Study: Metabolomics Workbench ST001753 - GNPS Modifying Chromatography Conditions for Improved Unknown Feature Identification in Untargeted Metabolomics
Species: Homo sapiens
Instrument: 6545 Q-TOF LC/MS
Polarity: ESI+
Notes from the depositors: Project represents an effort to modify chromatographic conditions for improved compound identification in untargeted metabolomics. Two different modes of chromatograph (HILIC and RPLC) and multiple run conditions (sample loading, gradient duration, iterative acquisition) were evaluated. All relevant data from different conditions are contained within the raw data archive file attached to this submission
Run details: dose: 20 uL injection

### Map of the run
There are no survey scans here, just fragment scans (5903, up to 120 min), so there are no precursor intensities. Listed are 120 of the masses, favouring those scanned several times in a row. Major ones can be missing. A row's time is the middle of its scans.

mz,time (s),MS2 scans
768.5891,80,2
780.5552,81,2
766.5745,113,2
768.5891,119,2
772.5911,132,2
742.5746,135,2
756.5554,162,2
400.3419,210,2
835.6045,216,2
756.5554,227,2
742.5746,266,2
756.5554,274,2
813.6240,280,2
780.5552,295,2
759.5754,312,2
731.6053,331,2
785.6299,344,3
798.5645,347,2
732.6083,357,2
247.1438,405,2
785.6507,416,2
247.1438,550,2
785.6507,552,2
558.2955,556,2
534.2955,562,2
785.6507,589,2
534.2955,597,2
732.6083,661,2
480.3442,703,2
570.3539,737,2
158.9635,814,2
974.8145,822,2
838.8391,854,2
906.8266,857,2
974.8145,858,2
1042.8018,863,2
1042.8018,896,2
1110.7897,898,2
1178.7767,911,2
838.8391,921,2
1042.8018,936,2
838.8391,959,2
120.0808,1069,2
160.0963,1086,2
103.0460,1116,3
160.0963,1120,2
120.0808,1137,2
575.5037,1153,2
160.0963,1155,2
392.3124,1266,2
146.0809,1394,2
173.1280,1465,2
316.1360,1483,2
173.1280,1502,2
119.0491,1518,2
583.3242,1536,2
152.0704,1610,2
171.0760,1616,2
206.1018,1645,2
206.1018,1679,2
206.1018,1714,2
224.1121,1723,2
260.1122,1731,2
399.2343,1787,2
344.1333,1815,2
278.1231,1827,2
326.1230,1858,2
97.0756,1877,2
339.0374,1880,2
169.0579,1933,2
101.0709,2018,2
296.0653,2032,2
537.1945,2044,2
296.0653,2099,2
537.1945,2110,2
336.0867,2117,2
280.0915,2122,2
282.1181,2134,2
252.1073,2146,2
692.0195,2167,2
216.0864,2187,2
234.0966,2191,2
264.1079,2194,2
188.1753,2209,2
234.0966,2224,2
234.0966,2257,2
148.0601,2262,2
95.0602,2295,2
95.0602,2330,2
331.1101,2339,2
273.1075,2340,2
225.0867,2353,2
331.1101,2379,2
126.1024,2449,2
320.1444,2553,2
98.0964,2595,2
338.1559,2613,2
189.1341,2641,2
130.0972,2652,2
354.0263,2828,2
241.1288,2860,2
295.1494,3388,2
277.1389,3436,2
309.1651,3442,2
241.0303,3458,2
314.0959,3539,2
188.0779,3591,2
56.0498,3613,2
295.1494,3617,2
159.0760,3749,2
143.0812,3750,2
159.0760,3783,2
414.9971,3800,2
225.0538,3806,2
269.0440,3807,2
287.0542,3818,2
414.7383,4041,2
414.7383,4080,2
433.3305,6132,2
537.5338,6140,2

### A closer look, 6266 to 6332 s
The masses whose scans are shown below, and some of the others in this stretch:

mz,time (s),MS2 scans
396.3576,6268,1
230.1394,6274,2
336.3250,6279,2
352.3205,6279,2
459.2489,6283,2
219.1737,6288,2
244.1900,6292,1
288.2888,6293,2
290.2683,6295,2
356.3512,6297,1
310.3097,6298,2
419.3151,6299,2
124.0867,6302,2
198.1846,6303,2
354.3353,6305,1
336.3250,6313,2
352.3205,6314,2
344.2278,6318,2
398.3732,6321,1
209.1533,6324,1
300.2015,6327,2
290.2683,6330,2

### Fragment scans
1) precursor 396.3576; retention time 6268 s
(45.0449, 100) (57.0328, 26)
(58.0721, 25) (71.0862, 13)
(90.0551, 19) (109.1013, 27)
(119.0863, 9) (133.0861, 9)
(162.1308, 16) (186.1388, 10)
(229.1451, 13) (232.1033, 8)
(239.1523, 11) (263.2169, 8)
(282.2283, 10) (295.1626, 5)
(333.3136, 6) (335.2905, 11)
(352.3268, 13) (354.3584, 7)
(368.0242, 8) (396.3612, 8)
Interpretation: Candidate ion formulas, none certain: C23H46N3O2+, score 0.15. Low-mass fragments fit 119.0863 C9H11+, 109.1013 C8H13+, 90.0551 C3H8NO2+, 71.0862 C5H11+, 57.0328 C3H5O+.

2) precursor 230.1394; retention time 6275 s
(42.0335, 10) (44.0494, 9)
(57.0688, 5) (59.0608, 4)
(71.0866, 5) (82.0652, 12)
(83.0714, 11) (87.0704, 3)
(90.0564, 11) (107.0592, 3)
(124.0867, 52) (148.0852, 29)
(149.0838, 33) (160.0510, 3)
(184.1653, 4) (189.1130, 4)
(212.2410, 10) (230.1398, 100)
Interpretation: Composition C12H16N5+; not identified further. This scan alone may not settle the call.

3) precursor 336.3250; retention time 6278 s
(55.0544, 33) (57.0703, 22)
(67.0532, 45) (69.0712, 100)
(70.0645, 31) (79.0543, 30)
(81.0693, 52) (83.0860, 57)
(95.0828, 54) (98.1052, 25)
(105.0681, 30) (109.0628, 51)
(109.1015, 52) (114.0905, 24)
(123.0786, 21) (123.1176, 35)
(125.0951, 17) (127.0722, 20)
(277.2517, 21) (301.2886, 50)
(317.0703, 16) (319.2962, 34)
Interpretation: Composition C22H42NO+; not identified further.
Annotated peaks: 55.0544 C4H7+; 57.0703 C4H9+; 67.0532 C5H7+; 70.0645 C4H8N+; 79.0543 C6H7+; 81.0693 C6H9+; 83.0860 C6H11+; 109.1015 C8H13+; 114.0905 C6H12NO+; 123.1176 C9H15+; 125.0951 C8H13O+; 277.2517 C19H33O+ (C3H9N lost); 301.2886 C22H37+ (H2O + NH3 lost)

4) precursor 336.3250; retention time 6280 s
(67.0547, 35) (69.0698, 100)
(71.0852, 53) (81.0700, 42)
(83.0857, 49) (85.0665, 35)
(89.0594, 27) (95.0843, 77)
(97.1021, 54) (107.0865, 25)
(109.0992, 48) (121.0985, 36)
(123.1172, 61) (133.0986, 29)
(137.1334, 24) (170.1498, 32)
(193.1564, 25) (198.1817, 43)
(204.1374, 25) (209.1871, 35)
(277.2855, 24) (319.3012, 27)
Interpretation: Ion formula probably C22H42NO+.

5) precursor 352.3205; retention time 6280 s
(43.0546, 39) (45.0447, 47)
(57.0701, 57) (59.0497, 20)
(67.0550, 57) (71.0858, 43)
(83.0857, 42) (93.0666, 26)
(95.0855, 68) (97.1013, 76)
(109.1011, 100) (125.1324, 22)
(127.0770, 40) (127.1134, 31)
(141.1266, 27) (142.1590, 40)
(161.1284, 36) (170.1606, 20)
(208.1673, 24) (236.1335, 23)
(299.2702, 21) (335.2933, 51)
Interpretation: Ion formula probably C22H42NO2+.
Annotated peaks: 43.0546 C3H7+; 57.0701 C4H9+; 59.0497 C3H7O+; 67.0550 C5H7+; 71.0858 C5H11+; 83.0857 C6H11+; 95.0855 C7H11+; 97.1013 C7H13+; 109.1011 C8H13+; 125.1324 C9H17+; 141.1266 C9H17O+; 142.1590 C9H20N+; 335.2933 C22H39O2+ (NH3 lost)

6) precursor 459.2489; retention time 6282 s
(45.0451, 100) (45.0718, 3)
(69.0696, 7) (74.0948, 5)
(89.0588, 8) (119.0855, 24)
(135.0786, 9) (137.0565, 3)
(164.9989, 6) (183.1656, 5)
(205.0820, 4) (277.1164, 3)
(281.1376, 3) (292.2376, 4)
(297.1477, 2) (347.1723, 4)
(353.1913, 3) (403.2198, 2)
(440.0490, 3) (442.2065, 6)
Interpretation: Low-mass fragments fit 119.0855 C9H11+, 89.0588 C4H9O2+, 69.0696 C5H9+.

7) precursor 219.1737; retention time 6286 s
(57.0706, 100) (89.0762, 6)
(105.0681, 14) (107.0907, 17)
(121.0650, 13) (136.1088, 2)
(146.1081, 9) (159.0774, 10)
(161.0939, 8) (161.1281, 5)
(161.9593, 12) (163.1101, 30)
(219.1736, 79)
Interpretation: Composition C15H23O+; not identified further. This scan alone may not settle the call.
Annotated peaks: 57.0706 C4H9+; 121.0650 C8H9O+ (C7H14 lost); 219.1736 C15H23O+ (precursor)
Possible structures for C15H22O [M+H]+ (probability): C=C1C=C(C(C)(C)C)C(=O)C(C(C)(C)C)=C1: 16%; 3,5-Di-tert-butylbenzaldehyde, CC(C)(C)c1cc(C=O)cc(C(C)(C)C)c1: 4%; not listed: 80%

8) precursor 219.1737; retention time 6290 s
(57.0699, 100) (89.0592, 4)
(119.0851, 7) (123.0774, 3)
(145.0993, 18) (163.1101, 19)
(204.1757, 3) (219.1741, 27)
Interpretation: Composition C15H23O+; not identified further. This scan alone may not settle the call.
Annotated peaks: 57.0699 C4H9+; 119.0851 C9H11+; 219.1741 C15H23O+ (precursor)
Possible structures for C15H22O [M+H]+ (probability): C=C1C=C(C(C)(C)C)C(=O)C(C(C)(C)C)=C1: 16%; 3,5-Di-tert-butylbenzaldehyde, CC(C)(C)c1cc(C=O)cc(C(C)(C)C)c1: 4%; not listed: 80%

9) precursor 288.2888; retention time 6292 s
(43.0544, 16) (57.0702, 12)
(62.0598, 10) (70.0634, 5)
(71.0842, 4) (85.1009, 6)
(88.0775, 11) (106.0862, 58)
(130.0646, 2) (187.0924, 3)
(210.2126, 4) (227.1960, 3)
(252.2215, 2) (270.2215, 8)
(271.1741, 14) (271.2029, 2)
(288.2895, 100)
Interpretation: Composition C17H38NO2+; not identified further. Likely class: Fatty Acyls. This scan alone may not settle the call.
Annotated peaks: 43.0544 C3H7+; 57.0702 C4H9+; 85.1009 C6H13+; 288.2895 C17H38NO2+ (precursor)

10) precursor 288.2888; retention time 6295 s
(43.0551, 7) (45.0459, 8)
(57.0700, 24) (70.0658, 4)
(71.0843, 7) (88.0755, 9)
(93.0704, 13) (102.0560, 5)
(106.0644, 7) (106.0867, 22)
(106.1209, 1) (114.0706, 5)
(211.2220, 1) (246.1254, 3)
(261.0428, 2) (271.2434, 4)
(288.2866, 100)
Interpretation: Candidate ion formulas, none certain: C17H38NO2+, score 0.66. If C17H38NO2+: peaks explained: 106.0867 C4H12NO2+, 93.0704 C7H9+, 88.0755 C4H10NO+, 70.0658 C4H8N+, 57.0700 C4H9+, 43.0551 C3H7+.

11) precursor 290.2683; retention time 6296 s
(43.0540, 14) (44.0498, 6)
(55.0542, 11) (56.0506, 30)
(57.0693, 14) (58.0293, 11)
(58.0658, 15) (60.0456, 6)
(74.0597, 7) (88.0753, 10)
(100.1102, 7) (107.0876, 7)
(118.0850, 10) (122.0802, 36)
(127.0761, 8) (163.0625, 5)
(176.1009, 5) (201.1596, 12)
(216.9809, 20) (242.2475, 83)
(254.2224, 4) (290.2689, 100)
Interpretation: C16H36NO3+; most likely C16H35NO3 as [M+H]+. No structure assigned. Likely class: Organonitrogen compounds.
Annotated peaks: 43.0540 C3H7+; 44.0498 C2H6N+; 55.0542 C4H7+; 56.0506 C3H6N+; 57.0693 C4H9+; 58.0293 C2H4NO+; 58.0658 C3H8N+; 60.0456 C2H6NO+; 74.0597 C3H8NO+; 88.0753 C4H10NO+; 118.0850 C5H12NO2+; 122.0802 C4H12NO3+; 127.0761 C7H11O2+; 242.2475 C15H32NO+ (CH4O2 lost); 290.2689 C16H36NO3+ (precursor)
Possible structures for C16H35NO3 [M+H]+ (probability): N,N-bis(2-hydroxyethyl)dodecan-1-amine oxide, CCCCCCCCCCCC[N+]([O-])(CCO)CCO: 37%; not listed: 63%

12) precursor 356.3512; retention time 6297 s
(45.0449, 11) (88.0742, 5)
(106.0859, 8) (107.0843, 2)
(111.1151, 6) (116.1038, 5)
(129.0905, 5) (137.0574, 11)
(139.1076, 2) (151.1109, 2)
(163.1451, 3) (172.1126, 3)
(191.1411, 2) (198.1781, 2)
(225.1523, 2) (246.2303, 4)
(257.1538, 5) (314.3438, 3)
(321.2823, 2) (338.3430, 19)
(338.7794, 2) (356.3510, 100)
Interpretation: Composition C22H46NO2+; not identified further.

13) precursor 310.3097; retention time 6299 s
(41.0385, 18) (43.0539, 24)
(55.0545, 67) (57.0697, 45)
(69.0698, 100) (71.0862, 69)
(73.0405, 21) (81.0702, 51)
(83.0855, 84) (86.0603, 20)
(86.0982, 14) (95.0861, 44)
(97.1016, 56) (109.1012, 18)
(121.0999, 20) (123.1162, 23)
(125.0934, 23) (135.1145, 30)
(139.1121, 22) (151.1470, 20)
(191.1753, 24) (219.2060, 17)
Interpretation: C20H40NO+; most likely C20H39NO as [M+H]+. No structure assigned.
Annotated peaks: 41.0385 C3H5+; 43.0539 C3H7+; 55.0545 C4H7+; 57.0697 C4H9+; 69.0698 C5H9+; 71.0862 C5H11+; 81.0702 C6H9+; 83.0855 C6H11+; 86.0603 C4H8NO+; 95.0861 C7H11+; 97.1016 C7H13+; 109.1012 C8H13+; 123.1162 C9H15+; 139.1121 C9H15O+; 151.1470 C11H19+

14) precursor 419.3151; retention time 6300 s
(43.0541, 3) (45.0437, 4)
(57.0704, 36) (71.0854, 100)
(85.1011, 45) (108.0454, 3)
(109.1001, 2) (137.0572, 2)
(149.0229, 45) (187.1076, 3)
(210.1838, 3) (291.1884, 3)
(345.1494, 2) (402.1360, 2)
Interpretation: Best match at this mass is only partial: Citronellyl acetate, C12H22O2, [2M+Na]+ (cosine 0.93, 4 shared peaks). Low-mass fragments fit 85.1011 C6H13+, 71.0854 C5H11+, 57.0704 C4H9+.

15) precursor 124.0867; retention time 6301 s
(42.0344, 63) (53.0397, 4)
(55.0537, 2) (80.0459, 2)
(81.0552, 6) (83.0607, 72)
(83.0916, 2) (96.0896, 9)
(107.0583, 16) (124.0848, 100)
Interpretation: Candidate ion formulas, none certain: C6H10N3+, score 0.90. If C6H10N3+: peaks explained: 83.0607 C4H7N2+, 53.0397 C4H5+, 42.0344 C2H4N+.

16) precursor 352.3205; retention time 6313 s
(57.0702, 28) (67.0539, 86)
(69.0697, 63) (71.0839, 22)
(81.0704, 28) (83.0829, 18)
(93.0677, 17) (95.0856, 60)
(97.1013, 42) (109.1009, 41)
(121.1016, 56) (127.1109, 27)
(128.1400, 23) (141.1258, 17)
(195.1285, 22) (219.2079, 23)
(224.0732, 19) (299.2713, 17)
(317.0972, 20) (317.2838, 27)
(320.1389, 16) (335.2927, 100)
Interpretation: Tentatively the lipid FA 22:3 (C22H38O2, [M+NH4]+).
Annotated peaks: 57.0702 C4H9+; 67.0539 C5H7+; 69.0697 C5H9+; 81.0704 C6H9+; 95.0856 C7H11+; 97.1013 C7H13+; 109.1009 C8H13+; 121.1016 C9H13+; 127.1109 C8H15O+; 299.2713 C22H35+ (2 H2O + NH3 lost); 317.2838 C22H37O+ (H2O + NH3 lost); 335.2927 C22H39O2+ (NH3 lost)

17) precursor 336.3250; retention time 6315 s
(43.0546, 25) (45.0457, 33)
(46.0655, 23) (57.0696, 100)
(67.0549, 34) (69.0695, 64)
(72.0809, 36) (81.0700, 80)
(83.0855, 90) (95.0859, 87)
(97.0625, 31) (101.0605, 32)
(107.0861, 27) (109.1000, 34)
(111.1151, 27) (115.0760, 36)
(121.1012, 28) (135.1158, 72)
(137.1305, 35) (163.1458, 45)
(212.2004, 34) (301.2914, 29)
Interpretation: Tentatively the lipid FA 22:2 amide (C22H41NO, [M+H]+). This scan alone may not settle the call.
Annotated peaks: 43.0546 C3H7+; 46.0655 C2H8N+; 57.0696 C4H9+; 67.0549 C5H7+; 69.0695 C5H9+; 72.0809 C4H10N+; 81.0700 C6H9+; 83.0855 C6H11+; 95.0859 C7H11+; 107.0861 C8H11+; 109.1000 C8H13+; 121.1012 C9H13+; 135.1158 C10H15+; 212.2004 C13H26NO+

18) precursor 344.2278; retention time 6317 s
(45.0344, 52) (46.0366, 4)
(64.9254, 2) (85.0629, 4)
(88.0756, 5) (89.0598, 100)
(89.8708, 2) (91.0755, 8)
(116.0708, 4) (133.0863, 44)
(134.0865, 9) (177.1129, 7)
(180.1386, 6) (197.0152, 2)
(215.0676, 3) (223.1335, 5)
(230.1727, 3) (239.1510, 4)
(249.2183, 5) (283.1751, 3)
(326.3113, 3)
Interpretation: [M+NH4]+ of C14H30O8; best candidate, uncertain: heptaethylene glycol, OCCOCCOCCOCCOCCOCCOCCO. Likely class: Organooxygen compounds.
Annotated peaks: 45.0344 C2H5O+; 89.0598 C4H9O2+; 91.0755 C4H11O2+; 133.0863 C6H13O3+; 177.1129 C8H17O4+; 180.1386 C11H18NO+
Possible structures for C14H30O8 [M+NH4]+ (probability): heptaethylene glycol, OCCOCCOCCOCCOCCOCCOCCO: 50%; not listed: 50%

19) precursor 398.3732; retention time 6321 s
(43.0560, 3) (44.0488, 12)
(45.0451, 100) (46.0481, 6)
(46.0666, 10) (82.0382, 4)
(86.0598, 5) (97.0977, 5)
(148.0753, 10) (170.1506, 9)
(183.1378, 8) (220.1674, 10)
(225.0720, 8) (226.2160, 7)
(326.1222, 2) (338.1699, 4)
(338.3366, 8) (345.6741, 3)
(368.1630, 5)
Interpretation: Candidate ion formulas, none certain: C23H48N3O2+, score 0.18. Low-mass fragments fit 44.0488 C2H6N+.

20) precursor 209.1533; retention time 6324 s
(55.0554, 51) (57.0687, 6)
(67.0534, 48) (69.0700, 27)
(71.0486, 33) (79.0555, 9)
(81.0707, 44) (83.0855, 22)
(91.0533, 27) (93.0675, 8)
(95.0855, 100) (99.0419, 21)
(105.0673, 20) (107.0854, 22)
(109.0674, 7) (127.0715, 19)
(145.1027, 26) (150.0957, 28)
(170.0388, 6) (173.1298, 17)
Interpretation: C13H21O2+; most likely C13H20O2 as [M+H]+. No structure assigned.
Annotated peaks: 57.0687 C4H9+; 67.0534 C5H7+; 69.0700 C5H9+; 71.0486 C4H7O+; 81.0707 C6H9+; 83.0855 C6H11+; 91.0533 C7H7+; 95.0855 C7H11+; 107.0854 C8H11+

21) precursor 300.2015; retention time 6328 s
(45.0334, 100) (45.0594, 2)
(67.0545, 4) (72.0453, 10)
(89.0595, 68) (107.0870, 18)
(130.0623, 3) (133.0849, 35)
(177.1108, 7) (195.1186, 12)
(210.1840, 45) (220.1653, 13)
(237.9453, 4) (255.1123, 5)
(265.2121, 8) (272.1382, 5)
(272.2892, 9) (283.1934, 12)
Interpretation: Likely Hexaethylene glycol, OCCOCCOCCOCCOCCOCCO (C12H26O7, [M+NH4]+).
Annotated peaks: 45.0334 C2H5O+; 67.0545 C5H7+; 89.0595 C4H9O2+ (piece *CCOCCO); 133.0849 C6H13O3+ (piece *CCOCCOCCO)
Possible structures for C12H26O7 [M+NH4]+ (probability): Hexaethylene glycol, OCCOCCOCCOCCOCCOCCO: 86%; not listed: 14%

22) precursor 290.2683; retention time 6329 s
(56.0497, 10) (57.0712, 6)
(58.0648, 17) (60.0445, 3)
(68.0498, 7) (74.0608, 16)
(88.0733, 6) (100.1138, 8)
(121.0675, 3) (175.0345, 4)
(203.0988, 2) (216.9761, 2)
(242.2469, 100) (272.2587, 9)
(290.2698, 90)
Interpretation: [M+H]+ of C16H35NO3; a weak lead is N,N-bis(2-hydroxyethyl)dodecan-1-amine oxide, CCCCCCCCCCCC[N+]([O-])(CCO)CCO or something close to it. Likely class: Organonitrogen compounds.
Annotated peaks: 56.0497 C3H6N+; 58.0648 C3H8N+; 68.0498 C4H6N+; 74.0608 C3H8NO+; 242.2469 C15H32NO+ (CH4O2 lost); 272.2587 C16H34NO2+ (H2O lost); 290.2698 C16H36NO3+ (precursor)
Possible structures for C16H35NO3 [M+H]+ (probability): N,N-bis(2-hydroxyethyl)dodecan-1-amine oxide, CCCCCCCCCCCC[N+]([O-])(CCO)CCO: 30%; not listed: 70%

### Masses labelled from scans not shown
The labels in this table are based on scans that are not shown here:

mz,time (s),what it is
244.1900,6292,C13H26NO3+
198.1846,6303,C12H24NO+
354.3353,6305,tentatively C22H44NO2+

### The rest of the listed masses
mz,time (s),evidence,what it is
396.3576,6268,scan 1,unknown
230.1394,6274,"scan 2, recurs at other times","probably C12H16N5+ (perhaps background, or a peak's tail)"
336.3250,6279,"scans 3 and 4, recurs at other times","C22H42NO+ (perhaps background, or a peak's tail)"
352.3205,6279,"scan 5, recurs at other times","tentatively C22H42NO2+ (perhaps background, or a peak's tail)"
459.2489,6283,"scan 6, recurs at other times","unknown (perhaps background, or a peak's tail)"
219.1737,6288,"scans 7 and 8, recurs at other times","probably C15H23O+ (perhaps background, or a peak's tail)"
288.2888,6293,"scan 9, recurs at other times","probably C17H38NO2+ (perhaps background, or a peak's tail)"
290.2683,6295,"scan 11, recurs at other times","probably C16H35NO3 [M+H]+ (perhaps background, or a peak's tail)"
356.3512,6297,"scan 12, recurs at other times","probably C22H46NO2+ (perhaps background, or a peak's tail)"
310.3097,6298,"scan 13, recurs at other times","probably C20H39NO [M+H]+ (perhaps background, or a peak's tail)"
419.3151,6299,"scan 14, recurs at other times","unknown (perhaps background, or a peak's tail)"
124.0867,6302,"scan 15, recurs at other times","unknown (perhaps background, or a peak's tail)"
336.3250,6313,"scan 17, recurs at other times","tentatively FA 22:2 amide, C22H41NO [M+H]+, usually a lab contaminant (perhaps background, or a peak's tail)"
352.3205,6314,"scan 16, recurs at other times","tentatively FA 22:3, C22H38O2 [M+NH4]+ (perhaps background, or a peak's tail)"
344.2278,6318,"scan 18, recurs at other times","tentatively heptaethylene glycol, C14H30O8 [M+NH4]+, usually a lab contaminant (perhaps background, or a peak's tail)"
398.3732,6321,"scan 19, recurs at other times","unknown (perhaps background, or a peak's tail)"
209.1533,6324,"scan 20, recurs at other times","probably C13H20O2 [M+H]+ (perhaps background, or a peak's tail)"
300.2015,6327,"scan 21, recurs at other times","likely Hexaethylene glycol, C12H26O7 [M+NH4]+, usually a lab contaminant (perhaps background, or a peak's tail)"
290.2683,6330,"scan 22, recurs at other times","tentatively N,N-bis(2-hydroxyethyl)dodecan-1-amine oxide or an isomer, C16H35NO3 [M+H]+, usually a lab contaminant (perhaps background, or a peak's tail)"